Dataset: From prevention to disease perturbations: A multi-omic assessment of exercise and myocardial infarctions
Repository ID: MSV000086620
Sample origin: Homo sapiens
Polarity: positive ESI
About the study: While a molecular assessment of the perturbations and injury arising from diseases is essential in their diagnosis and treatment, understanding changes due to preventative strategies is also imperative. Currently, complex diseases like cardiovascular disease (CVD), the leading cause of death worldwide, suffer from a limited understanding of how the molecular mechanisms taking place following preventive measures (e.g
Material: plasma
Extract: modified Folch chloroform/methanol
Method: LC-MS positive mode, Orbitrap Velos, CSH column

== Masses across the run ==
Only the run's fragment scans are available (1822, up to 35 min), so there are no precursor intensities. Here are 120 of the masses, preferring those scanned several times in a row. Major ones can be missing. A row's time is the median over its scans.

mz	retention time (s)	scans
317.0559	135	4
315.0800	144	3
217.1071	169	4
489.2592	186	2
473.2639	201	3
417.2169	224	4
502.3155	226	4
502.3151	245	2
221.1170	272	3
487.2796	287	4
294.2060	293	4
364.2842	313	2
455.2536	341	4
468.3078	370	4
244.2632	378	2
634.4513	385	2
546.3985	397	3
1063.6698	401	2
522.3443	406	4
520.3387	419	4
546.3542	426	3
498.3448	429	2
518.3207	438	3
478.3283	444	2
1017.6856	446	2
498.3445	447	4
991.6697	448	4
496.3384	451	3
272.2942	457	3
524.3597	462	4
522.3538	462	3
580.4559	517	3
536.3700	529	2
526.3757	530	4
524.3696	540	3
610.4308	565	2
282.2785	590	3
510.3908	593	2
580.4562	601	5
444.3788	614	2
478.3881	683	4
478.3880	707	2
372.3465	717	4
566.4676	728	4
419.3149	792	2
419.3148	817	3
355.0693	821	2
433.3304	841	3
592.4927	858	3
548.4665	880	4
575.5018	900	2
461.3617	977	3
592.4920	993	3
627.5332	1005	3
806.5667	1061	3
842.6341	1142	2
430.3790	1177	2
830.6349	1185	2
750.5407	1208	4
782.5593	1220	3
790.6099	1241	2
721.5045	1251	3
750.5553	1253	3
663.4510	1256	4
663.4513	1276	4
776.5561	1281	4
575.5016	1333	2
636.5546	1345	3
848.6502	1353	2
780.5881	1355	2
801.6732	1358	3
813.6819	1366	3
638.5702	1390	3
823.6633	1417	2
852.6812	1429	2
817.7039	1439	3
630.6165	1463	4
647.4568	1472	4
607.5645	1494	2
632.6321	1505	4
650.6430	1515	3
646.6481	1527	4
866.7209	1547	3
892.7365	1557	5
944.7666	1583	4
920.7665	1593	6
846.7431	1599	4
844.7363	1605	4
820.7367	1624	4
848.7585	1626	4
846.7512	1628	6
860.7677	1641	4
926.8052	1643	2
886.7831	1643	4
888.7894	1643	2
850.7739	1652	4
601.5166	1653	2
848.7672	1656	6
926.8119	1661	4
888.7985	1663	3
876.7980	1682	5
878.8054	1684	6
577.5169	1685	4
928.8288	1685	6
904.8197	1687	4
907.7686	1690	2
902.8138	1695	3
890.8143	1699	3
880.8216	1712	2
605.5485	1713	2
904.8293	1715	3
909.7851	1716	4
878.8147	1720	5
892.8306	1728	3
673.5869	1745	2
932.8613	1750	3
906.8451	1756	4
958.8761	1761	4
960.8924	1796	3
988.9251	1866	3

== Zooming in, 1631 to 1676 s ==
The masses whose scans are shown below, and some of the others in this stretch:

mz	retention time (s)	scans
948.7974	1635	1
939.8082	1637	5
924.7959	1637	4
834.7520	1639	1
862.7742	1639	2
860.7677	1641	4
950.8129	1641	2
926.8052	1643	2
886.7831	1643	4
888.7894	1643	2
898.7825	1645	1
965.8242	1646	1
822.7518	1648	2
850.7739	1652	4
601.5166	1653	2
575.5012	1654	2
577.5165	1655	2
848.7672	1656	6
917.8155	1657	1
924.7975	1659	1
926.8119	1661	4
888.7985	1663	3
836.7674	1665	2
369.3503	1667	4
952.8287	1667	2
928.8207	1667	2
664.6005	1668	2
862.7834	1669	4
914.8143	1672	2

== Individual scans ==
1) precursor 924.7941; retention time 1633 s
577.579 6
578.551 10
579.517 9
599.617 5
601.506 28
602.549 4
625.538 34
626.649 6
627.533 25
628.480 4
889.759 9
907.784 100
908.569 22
Ion formula probably C59H106NO6+. A better scan would help confirm this.

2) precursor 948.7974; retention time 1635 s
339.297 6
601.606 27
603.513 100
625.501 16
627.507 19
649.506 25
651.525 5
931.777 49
The ion is C61H106NO6+. Estimated probability 1.00. Likely class: Glycerolipids.
Assigned peaks:
931.777: C61H103O6+ (NH3 lost)
649.506: C42H67NO4+•
603.513: C42H67O2+

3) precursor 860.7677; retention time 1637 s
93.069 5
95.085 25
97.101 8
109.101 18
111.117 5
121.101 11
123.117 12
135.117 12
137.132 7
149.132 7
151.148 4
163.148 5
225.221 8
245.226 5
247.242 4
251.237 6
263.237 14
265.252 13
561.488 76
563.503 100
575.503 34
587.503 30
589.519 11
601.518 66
Level 3: TG 51:3 | C54H98O6 | [M+NH4]+.
Assigned peaks:
601.518: C39H69O4+
589.519: C38H69O4+
587.503: C38H67O4+
575.503: C37H67O4+
563.503: C36H67O4+
561.488: C36H65O4+
265.252: C18H33O+
263.237: C18H31O+
251.237: C17H31O+
247.242: C18H31+
245.226: C18H29+
225.221: C15H29O+
163.148: C12H19+
151.148: C11H19+
149.132: C11H17+
137.132: C10H17+
135.117: C10H15+
123.117: C9H15+
121.101: C9H13+
111.117: C8H15+
109.101: C8H13+
97.101: C7H13+
95.085: C7H11+
93.069: C7H9+

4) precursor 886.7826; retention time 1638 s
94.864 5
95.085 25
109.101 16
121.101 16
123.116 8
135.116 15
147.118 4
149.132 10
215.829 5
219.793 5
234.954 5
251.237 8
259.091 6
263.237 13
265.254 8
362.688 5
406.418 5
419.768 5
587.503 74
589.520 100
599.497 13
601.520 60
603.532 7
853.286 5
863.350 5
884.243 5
triacylglycerol; TG 53:4; C56H100O6; [M+NH4]+. Only the total of carbons and double bonds is known.
Assigned peaks:
603.532: C39H71O4+
601.520: C39H69O4+
589.520: C38H69O4+
587.503: C38H67O4+
263.237: C18H31O+
251.237: C17H31O+
149.132: C11H17+
135.116: C10H15+
123.116: C9H15+
121.101: C9H13+
109.101: C8H13+
95.085: C7H11+

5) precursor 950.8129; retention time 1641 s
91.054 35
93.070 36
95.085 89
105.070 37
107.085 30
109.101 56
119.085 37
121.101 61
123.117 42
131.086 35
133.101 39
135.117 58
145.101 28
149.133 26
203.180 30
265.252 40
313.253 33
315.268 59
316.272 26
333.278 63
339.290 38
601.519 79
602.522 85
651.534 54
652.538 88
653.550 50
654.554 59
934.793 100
triacylglycerol; TG 58:7; C61H104O6; [M+NH4]+.
Assigned peaks:
934.793: C61H106O6+•
653.550: C43H73O4+
651.534: C43H71O4+
601.519: C39H69O4+
339.290: C21H39O3+
333.278: C22H37O2+
315.268: C22H35O+
313.253: C22H33O+
265.252: C18H33O+
203.180: C15H23+
149.133: C11H17+
145.101: C11H13+
135.117: C10H15+
133.101: C10H13+
131.086: C10H11+
123.117: C9H15+
121.101: C9H13+
119.085: C9H11+
109.101: C8H13+
107.085: C8H11+
105.070: C8H9+
95.085: C7H11+
93.070: C7H9+
91.054: C7H7+

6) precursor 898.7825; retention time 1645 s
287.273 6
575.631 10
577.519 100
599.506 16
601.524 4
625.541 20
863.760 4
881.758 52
Ion formula probably C57H104NO6+.
Assigned peaks:
881.758: C57H101O6+ (NH3 lost)
625.541: C38H73O6+
577.519: C37H69O4+
287.273: C21H35+

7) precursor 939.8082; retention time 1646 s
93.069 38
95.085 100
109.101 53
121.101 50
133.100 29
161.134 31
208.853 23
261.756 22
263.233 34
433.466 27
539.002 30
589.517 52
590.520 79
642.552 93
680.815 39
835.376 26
The ion is C59H107N2O6+. This ion alone may not settle the call. Estimated probability 0.92.
Assigned peaks:
589.517: C38H69O4+
263.233: C13H31N2O3+
121.101: C9H13+
109.101: C8H13+
95.085: C7H11+
93.069: C7H9+

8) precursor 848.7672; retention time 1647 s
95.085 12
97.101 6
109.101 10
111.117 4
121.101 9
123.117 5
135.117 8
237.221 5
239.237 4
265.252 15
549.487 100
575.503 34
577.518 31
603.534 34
triacylglycerol; TG 50:2; C53H98O6; [M+NH4]+.
Assigned peaks:
603.534: C39H71O4+
577.518: C37H69O4+
575.503: C37H67O4+
549.487: C35H65O4+
265.252: C18H33O+
239.237: C16H31O+
237.221: C16H29O+
135.117: C10H15+
123.117: C9H15+
121.101: C9H13+
111.117: C8H15+
109.101: C8H13+
97.101: C7H13+
95.085: C7H11+

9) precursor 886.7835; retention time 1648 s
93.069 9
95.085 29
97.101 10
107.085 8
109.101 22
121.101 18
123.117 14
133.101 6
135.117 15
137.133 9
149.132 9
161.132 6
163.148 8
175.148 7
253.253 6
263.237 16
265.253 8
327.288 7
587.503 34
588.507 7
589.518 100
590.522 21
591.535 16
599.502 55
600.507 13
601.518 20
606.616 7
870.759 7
[M+NH4]+ of TG 53:4, C56H100O6 (rule-based lipid annotation).
Assigned peaks:
606.616: C40H80NO2+
601.518: C39H69O4+
599.502: C39H67O4+
591.535: C38H71O4+
589.518: C38H69O4+
587.503: C38H67O4+
327.288: C20H39O3+
265.253: C18H33O+
263.237: C18H31O+
253.253: C17H33O+
175.148: C13H19+
163.148: C12H19+
161.132: C12H17+
149.132: C11H17+
137.133: C10H17+
135.117: C10H15+
133.101: C10H13+
123.117: C9H15+
121.101: C9H13+
109.101: C8H13+
107.085: C8H11+
97.101: C7H13+
95.085: C7H11+
93.069: C7H9+

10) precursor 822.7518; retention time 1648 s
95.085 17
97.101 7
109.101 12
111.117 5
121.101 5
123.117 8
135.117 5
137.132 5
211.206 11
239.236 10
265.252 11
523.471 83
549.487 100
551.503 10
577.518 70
Lipid: TG 48:1 (C51H96O6, [M+NH4]+). Sum composition; the individual chains are not resolved.
Assigned peaks:
577.518: C37H69O4+
551.503: C35H67O4+
549.487: C35H65O4+
523.471: C33H63O4+
265.252: C18H33O+
239.236: C16H31O+
211.206: C14H27O+
137.132: C10H17+
135.117: C10H15+
123.117: C9H15+
121.101: C9H13+
111.117: C8H15+
109.101: C8H13+
97.101: C7H13+
95.085: C7H11+

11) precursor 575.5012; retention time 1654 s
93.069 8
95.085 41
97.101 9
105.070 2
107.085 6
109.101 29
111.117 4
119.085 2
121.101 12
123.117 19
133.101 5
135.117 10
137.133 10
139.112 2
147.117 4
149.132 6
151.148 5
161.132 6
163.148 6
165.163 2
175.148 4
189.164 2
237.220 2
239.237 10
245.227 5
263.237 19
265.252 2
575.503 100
The ion is C37H67O4+. Estimated probability 0.99.
Assigned peaks:
575.503: C37H67O4+ (precursor)
265.252: C18H33O+
263.237: C18H31O+
245.227: C18H29+
239.237: C16H31O+
237.220: C16H29O+
189.164: C14H21+
175.148: C13H19+
165.163: C12H21+
163.148: C12H19+
161.132: C12H17+
151.148: C11H19+
149.132: C11H17+
147.117: C11H15+
139.112: C9H15O+
137.133: C10H17+
135.117: C10H15+
133.101: C10H13+
123.117: C9H15+
121.101: C9H13+
119.085: C9H11+
111.117: C8H15+
109.101: C8H13+
107.085: C8H11+
105.070: C8H9+
97.101: C7H13+
95.085: C7H11+
93.069: C7H9+

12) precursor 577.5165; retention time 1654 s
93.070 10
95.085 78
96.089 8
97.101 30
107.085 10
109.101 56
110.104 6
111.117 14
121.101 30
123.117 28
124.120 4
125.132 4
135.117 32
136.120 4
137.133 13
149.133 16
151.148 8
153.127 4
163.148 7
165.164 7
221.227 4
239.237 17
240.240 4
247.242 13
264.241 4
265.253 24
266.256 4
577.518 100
The ion is C37H69O4+. Estimated probability 1.00. Likely class: Glycerolipids.
Assigned peaks:
577.518: C37H69O4+ (precursor)
265.253: C18H33O+
247.242: C18H31+
239.237: C16H31O+
221.227: C16H29+
165.164: C12H21+
163.148: C12H19+
153.127: C10H17O+
151.148: C11H19+
149.133: C11H17+
137.133: C10H17+
135.117: C10H15+
125.132: C9H17+
123.117: C9H15+
121.101: C9H13+
111.117: C8H15+
109.101: C8H13+
107.085: C8H11+
97.101: C7H13+
95.085: C7H11+
93.070: C7H9+

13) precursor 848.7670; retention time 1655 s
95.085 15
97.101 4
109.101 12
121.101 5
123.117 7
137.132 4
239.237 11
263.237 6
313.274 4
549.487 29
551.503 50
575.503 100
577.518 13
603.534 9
[M+NH4]+ of TG 50:2, C53H98O6 (rule-based lipid annotation).
Assigned peaks:
603.534: C39H71O4+
577.518: C37H69O4+
575.503: C37H67O4+
551.503: C35H67O4+
549.487: C35H65O4+
313.274: C19H37O3+
263.237: C18H31O+
239.237: C16H31O+
137.132: C10H17+
123.117: C9H15+
121.101: C9H13+
109.101: C8H13+
97.101: C7H13+
95.085: C7H11+

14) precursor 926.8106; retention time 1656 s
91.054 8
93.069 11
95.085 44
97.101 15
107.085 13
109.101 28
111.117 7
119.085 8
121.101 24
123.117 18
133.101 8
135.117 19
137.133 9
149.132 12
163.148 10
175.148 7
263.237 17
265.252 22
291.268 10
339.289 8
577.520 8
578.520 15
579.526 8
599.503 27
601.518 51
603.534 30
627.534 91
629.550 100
triacylglycerol; TG 56:5; C59H104O6; [M+NH4]+. Only the total of carbons and double bonds is known.
Assigned peaks:
629.550: C41H73O4+
627.534: C41H71O4+
603.534: C39H71O4+
601.518: C39H69O4+
599.503: C39H67O4+
577.520: C37H69O4+
339.289: C21H39O3+
291.268: C20H35O+
265.252: C18H33O+
263.237: C18H31O+
175.148: C13H19+
163.148: C12H19+
149.132: C11H17+
137.133: C10H17+
135.117: C10H15+
133.101: C10H13+
123.117: C9H15+
121.101: C9H13+
119.085: C9H11+
111.117: C8H15+
109.101: C8H13+
107.085: C8H11+
97.101: C7H13+
95.085: C7H11+
93.069: C7H9+
91.054: C7H7+

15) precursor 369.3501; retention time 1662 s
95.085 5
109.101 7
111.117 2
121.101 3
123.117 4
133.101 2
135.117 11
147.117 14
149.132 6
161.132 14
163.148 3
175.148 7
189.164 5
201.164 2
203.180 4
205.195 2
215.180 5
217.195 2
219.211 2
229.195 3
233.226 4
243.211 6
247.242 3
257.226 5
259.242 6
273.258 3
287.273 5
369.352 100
The ion is C27H45+. Estimated probability 1.00.
Assigned peaks:
369.352: C27H45+ (precursor)
287.273: C21H35+ (C6H10 lost)
273.258: C20H33+ (C7H12 lost)
259.242: C19H31+ (C8H14 lost)
257.226: C19H29+ (C8H16 lost)
247.242: C18H31+ (C9H14 lost)
243.211: C18H27+ (C9H18 lost)
233.226: C17H29+ (C10H16 lost)
229.195: C17H25+ (C10H20 lost)
219.211: C16H27+ (C11H18 lost)
217.195: C16H25+ (C11H20 lost)
215.180: C16H23+ (C11H22 lost)
205.195: C15H25+ (C12H20 lost)
203.180: C15H23+ (C12H22 lost)
201.164: C15H21+ (C12H24 lost)
189.164: C14H21+ (C13H24 lost)
175.148: C13H19+ (C14H26 lost)
163.148: C12H19+
161.132: C12H17+
149.132: C11H17+
147.117: C11H15+
135.117: C10H15+
133.101: C10H13+
123.117: C9H15+
121.101: C9H13+
111.117: C8H15+
109.101: C8H13+
95.085: C7H11+

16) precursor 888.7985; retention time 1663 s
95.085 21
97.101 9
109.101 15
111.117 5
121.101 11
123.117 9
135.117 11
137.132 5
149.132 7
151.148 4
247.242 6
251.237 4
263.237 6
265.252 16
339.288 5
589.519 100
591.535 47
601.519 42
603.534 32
triacylglycerol; TG 53:3; C56H102O6; [M+NH4]+.
Assigned peaks:
603.534: C39H71O4+
601.519: C39H69O4+
591.535: C38H71O4+
589.519: C38H69O4+
339.288: C21H39O3+
265.252: C18H33O+
263.237: C18H31O+
251.237: C17H31O+
247.242: C18H31+
151.148: C11H19+
149.132: C11H17+
137.132: C10H17+
135.117: C10H15+
123.117: C9H15+
121.101: C9H13+
111.117: C8H15+
109.101: C8H13+
97.101: C7H13+
95.085: C7H11+

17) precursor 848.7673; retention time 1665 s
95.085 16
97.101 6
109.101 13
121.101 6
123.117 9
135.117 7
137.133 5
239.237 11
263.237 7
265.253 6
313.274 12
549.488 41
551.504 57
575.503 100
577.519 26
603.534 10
[M+NH4]+ of TG 50:2, C53H98O6 (rule-based lipid annotation).
Assigned peaks:
603.534: C39H71O4+
577.519: C37H69O4+
575.503: C37H67O4+
551.504: C35H67O4+
549.488: C35H65O4+
313.274: C19H37O3+
265.253: C18H33O+
263.237: C18H31O+
239.237: C16H31O+
137.133: C10H17+
135.117: C10H15+
123.117: C9H15+
121.101: C9H13+
109.101: C8H13+
97.101: C7H13+
95.085: C7H11+

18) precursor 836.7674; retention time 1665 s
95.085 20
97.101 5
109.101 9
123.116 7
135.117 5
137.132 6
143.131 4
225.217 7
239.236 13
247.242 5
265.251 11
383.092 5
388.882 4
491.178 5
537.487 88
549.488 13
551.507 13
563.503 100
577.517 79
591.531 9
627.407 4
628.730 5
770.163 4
Lipid: TG 49:1 (C52H98O6, [M+NH4]+). Sum composition; the individual chains are not resolved.
Assigned peaks:
577.517: C37H69O4+
563.503: C36H67O4+
549.488: C35H65O4+
537.487: C34H65O4+
265.251: C18H33O+
247.242: C18H31+
239.236: C16H31O+
137.132: C10H17+
135.117: C10H15+
123.116: C9H15+
109.101: C8H13+
97.101: C7H13+
95.085: C7H11+

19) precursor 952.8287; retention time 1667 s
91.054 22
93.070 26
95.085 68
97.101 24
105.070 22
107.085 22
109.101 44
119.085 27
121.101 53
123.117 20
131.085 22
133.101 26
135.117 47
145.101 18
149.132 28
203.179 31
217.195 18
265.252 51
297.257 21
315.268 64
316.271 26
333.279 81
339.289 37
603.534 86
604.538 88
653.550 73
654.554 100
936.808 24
Lipid: TG 58:6 (C61H106O6, [M+NH4]+).
Assigned peaks:
653.550: C43H73O4+
603.534: C39H71O4+
339.289: C21H39O3+
333.279: C22H37O2+
315.268: C22H35O+
297.257: C22H33+
265.252: C18H33O+
217.195: C16H25+
203.179: C15H23+
149.132: C11H17+
145.101: C11H13+
135.117: C10H15+
133.101: C10H13+
131.085: C10H11+
123.117: C9H15+
121.101: C9H13+
119.085: C9H11+
109.101: C8H13+
107.085: C8H11+
105.070: C8H9+
97.101: C7H13+
95.085: C7H11+
93.070: C7H9+
91.054: C7H7+

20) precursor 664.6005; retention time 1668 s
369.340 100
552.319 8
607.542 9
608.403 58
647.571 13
The ion is C45H78NO2+. Estimated probability 0.92. Likely class: Steroids and steroid derivatives. This ion alone may not settle the call.
Assigned peaks:
607.542: C42H71O2+ (C3H7N lost)
369.340: C26H43N+•

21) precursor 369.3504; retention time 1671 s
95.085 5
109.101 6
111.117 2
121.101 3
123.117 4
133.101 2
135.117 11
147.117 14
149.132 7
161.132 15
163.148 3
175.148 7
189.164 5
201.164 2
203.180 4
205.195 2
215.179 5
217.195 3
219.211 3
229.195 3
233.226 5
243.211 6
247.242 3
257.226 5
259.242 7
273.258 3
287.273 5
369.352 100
The ion is C27H45+. Estimated probability 1.00.
Assigned peaks:
369.352: C27H45+ (precursor)
287.273: C21H35+ (C6H10 lost)
273.258: C20H33+ (C7H12 lost)
259.242: C19H31+ (C8H14 lost)
257.226: C19H29+ (C8H16 lost)
247.242: C18H31+ (C9H14 lost)
243.211: C18H27+ (C9H18 lost)
233.226: C17H29+ (C10H16 lost)
229.195: C17H25+ (C10H20 lost)
219.211: C16H27+ (C11H18 lost)
217.195: C16H25+ (C11H20 lost)
215.179: C16H23+ (C11H22 lost)
205.195: C15H25+ (C12H20 lost)
203.180: C15H23+ (C12H22 lost)
201.164: C15H21+ (C12H24 lost)
189.164: C14H21+ (C13H24 lost)
175.148: C13H19+ (C14H26 lost)
163.148: C12H19+
161.132: C12H17+
149.132: C11H17+
147.117: C11H15+
135.117: C10H15+
133.101: C10H13+
123.117: C9H15+
121.101: C9H13+
111.117: C8H15+
109.101: C8H13+
95.085: C7H11+

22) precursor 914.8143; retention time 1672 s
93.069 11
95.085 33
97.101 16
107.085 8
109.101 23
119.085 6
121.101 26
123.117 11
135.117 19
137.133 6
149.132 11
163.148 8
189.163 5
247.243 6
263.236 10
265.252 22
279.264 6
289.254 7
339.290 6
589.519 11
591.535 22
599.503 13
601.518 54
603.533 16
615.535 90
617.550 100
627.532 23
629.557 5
triacylglycerol; TG 55:4; C58H104O6; [M+NH4]+.
Assigned peaks:
627.532: C41H71O4+
617.550: C40H73O4+
615.535: C40H71O4+
603.533: C39H71O4+
601.518: C39H69O4+
599.503: C39H67O4+
591.535: C38H71O4+
589.519: C38H69O4+
339.290: C21H39O3+
265.252: C18H33O+
263.236: C18H31O+
247.243: C18H31+
189.163: C14H21+
163.148: C12H19+
149.132: C11H17+
137.133: C10H17+
135.117: C10H15+
123.117: C9H15+
121.101: C9H13+
119.085: C9H11+
109.101: C8H13+
107.085: C8H11+
97.101: C7H13+
95.085: C7H11+
93.069: C7H9+

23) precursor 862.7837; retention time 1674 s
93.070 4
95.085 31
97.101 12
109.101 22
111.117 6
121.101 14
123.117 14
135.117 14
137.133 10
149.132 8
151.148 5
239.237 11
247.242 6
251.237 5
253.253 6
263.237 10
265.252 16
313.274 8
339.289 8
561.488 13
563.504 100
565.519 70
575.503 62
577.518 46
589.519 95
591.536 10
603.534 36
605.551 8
[M+NH4]+ of TG 51:2, C54H100O6 (rule-based lipid annotation). Sum composition; the individual chains are not resolved.
Assigned peaks:
605.551: C39H73O4+
603.534: C39H71O4+
591.536: C38H71O4+
589.519: C38H69O4+
577.518: C37H69O4+
575.503: C37H67O4+
565.519: C36H69O4+
563.504: C36H67O4+
561.488: C36H65O4+
339.289: C21H39O3+
313.274: C19H37O3+
265.252: C18H33O+
263.237: C18H31O+
253.253: C17H33O+
251.237: C17H31O+
247.242: C18H31+
239.237: C16H31O+
151.148: C11H19+
149.132: C11H17+
137.133: C10H17+
135.117: C10H15+
123.117: C9H15+
121.101: C9H13+
111.117: C8H15+
109.101: C8H13+
97.101: C7H13+
95.085: C7H11+
93.070: C7H9+

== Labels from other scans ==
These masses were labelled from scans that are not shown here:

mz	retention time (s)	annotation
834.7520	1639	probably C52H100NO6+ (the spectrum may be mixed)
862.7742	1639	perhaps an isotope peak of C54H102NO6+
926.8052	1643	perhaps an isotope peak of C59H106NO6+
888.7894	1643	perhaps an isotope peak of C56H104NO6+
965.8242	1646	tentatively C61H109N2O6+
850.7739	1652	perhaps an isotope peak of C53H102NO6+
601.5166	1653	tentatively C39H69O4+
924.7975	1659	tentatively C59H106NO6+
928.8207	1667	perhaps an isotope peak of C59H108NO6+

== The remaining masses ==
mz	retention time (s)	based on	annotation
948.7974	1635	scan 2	C61H106NO6+
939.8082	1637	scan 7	probably C59H107N2O6+
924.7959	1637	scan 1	tentatively C59H106NO6+
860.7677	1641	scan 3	TG 51:3, C54H98O6 [M+NH4]+
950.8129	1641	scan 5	TG 58:7, C61H104O6 [M+NH4]+
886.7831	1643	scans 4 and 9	TG 53:4, C56H100O6 [M+NH4]+
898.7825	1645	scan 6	tentatively C57H104NO6+
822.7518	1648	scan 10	TG 48:1, C51H96O6 [M+NH4]+
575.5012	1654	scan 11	C37H67O4+
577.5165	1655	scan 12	C37H69O4+
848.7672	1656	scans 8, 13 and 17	TG 50:2, C53H98O6 [M+NH4]+
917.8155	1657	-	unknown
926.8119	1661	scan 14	TG 56:5, C59H104O6 [M+NH4]+
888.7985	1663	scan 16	TG 53:3, C56H102O6 [M+NH4]+
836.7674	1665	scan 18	TG 49:1, C52H98O6 [M+NH4]+
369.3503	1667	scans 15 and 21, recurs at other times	C27H45+ (perhaps background, or a peak's tail)
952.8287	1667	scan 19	TG 58:6, C61H106O6 [M+NH4]+
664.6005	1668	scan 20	probably C45H78NO2+
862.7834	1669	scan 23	TG 51:2, C54H100O6 [M+NH4]+
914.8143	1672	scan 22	TG 55:4, C58H104O6 [M+NH4]+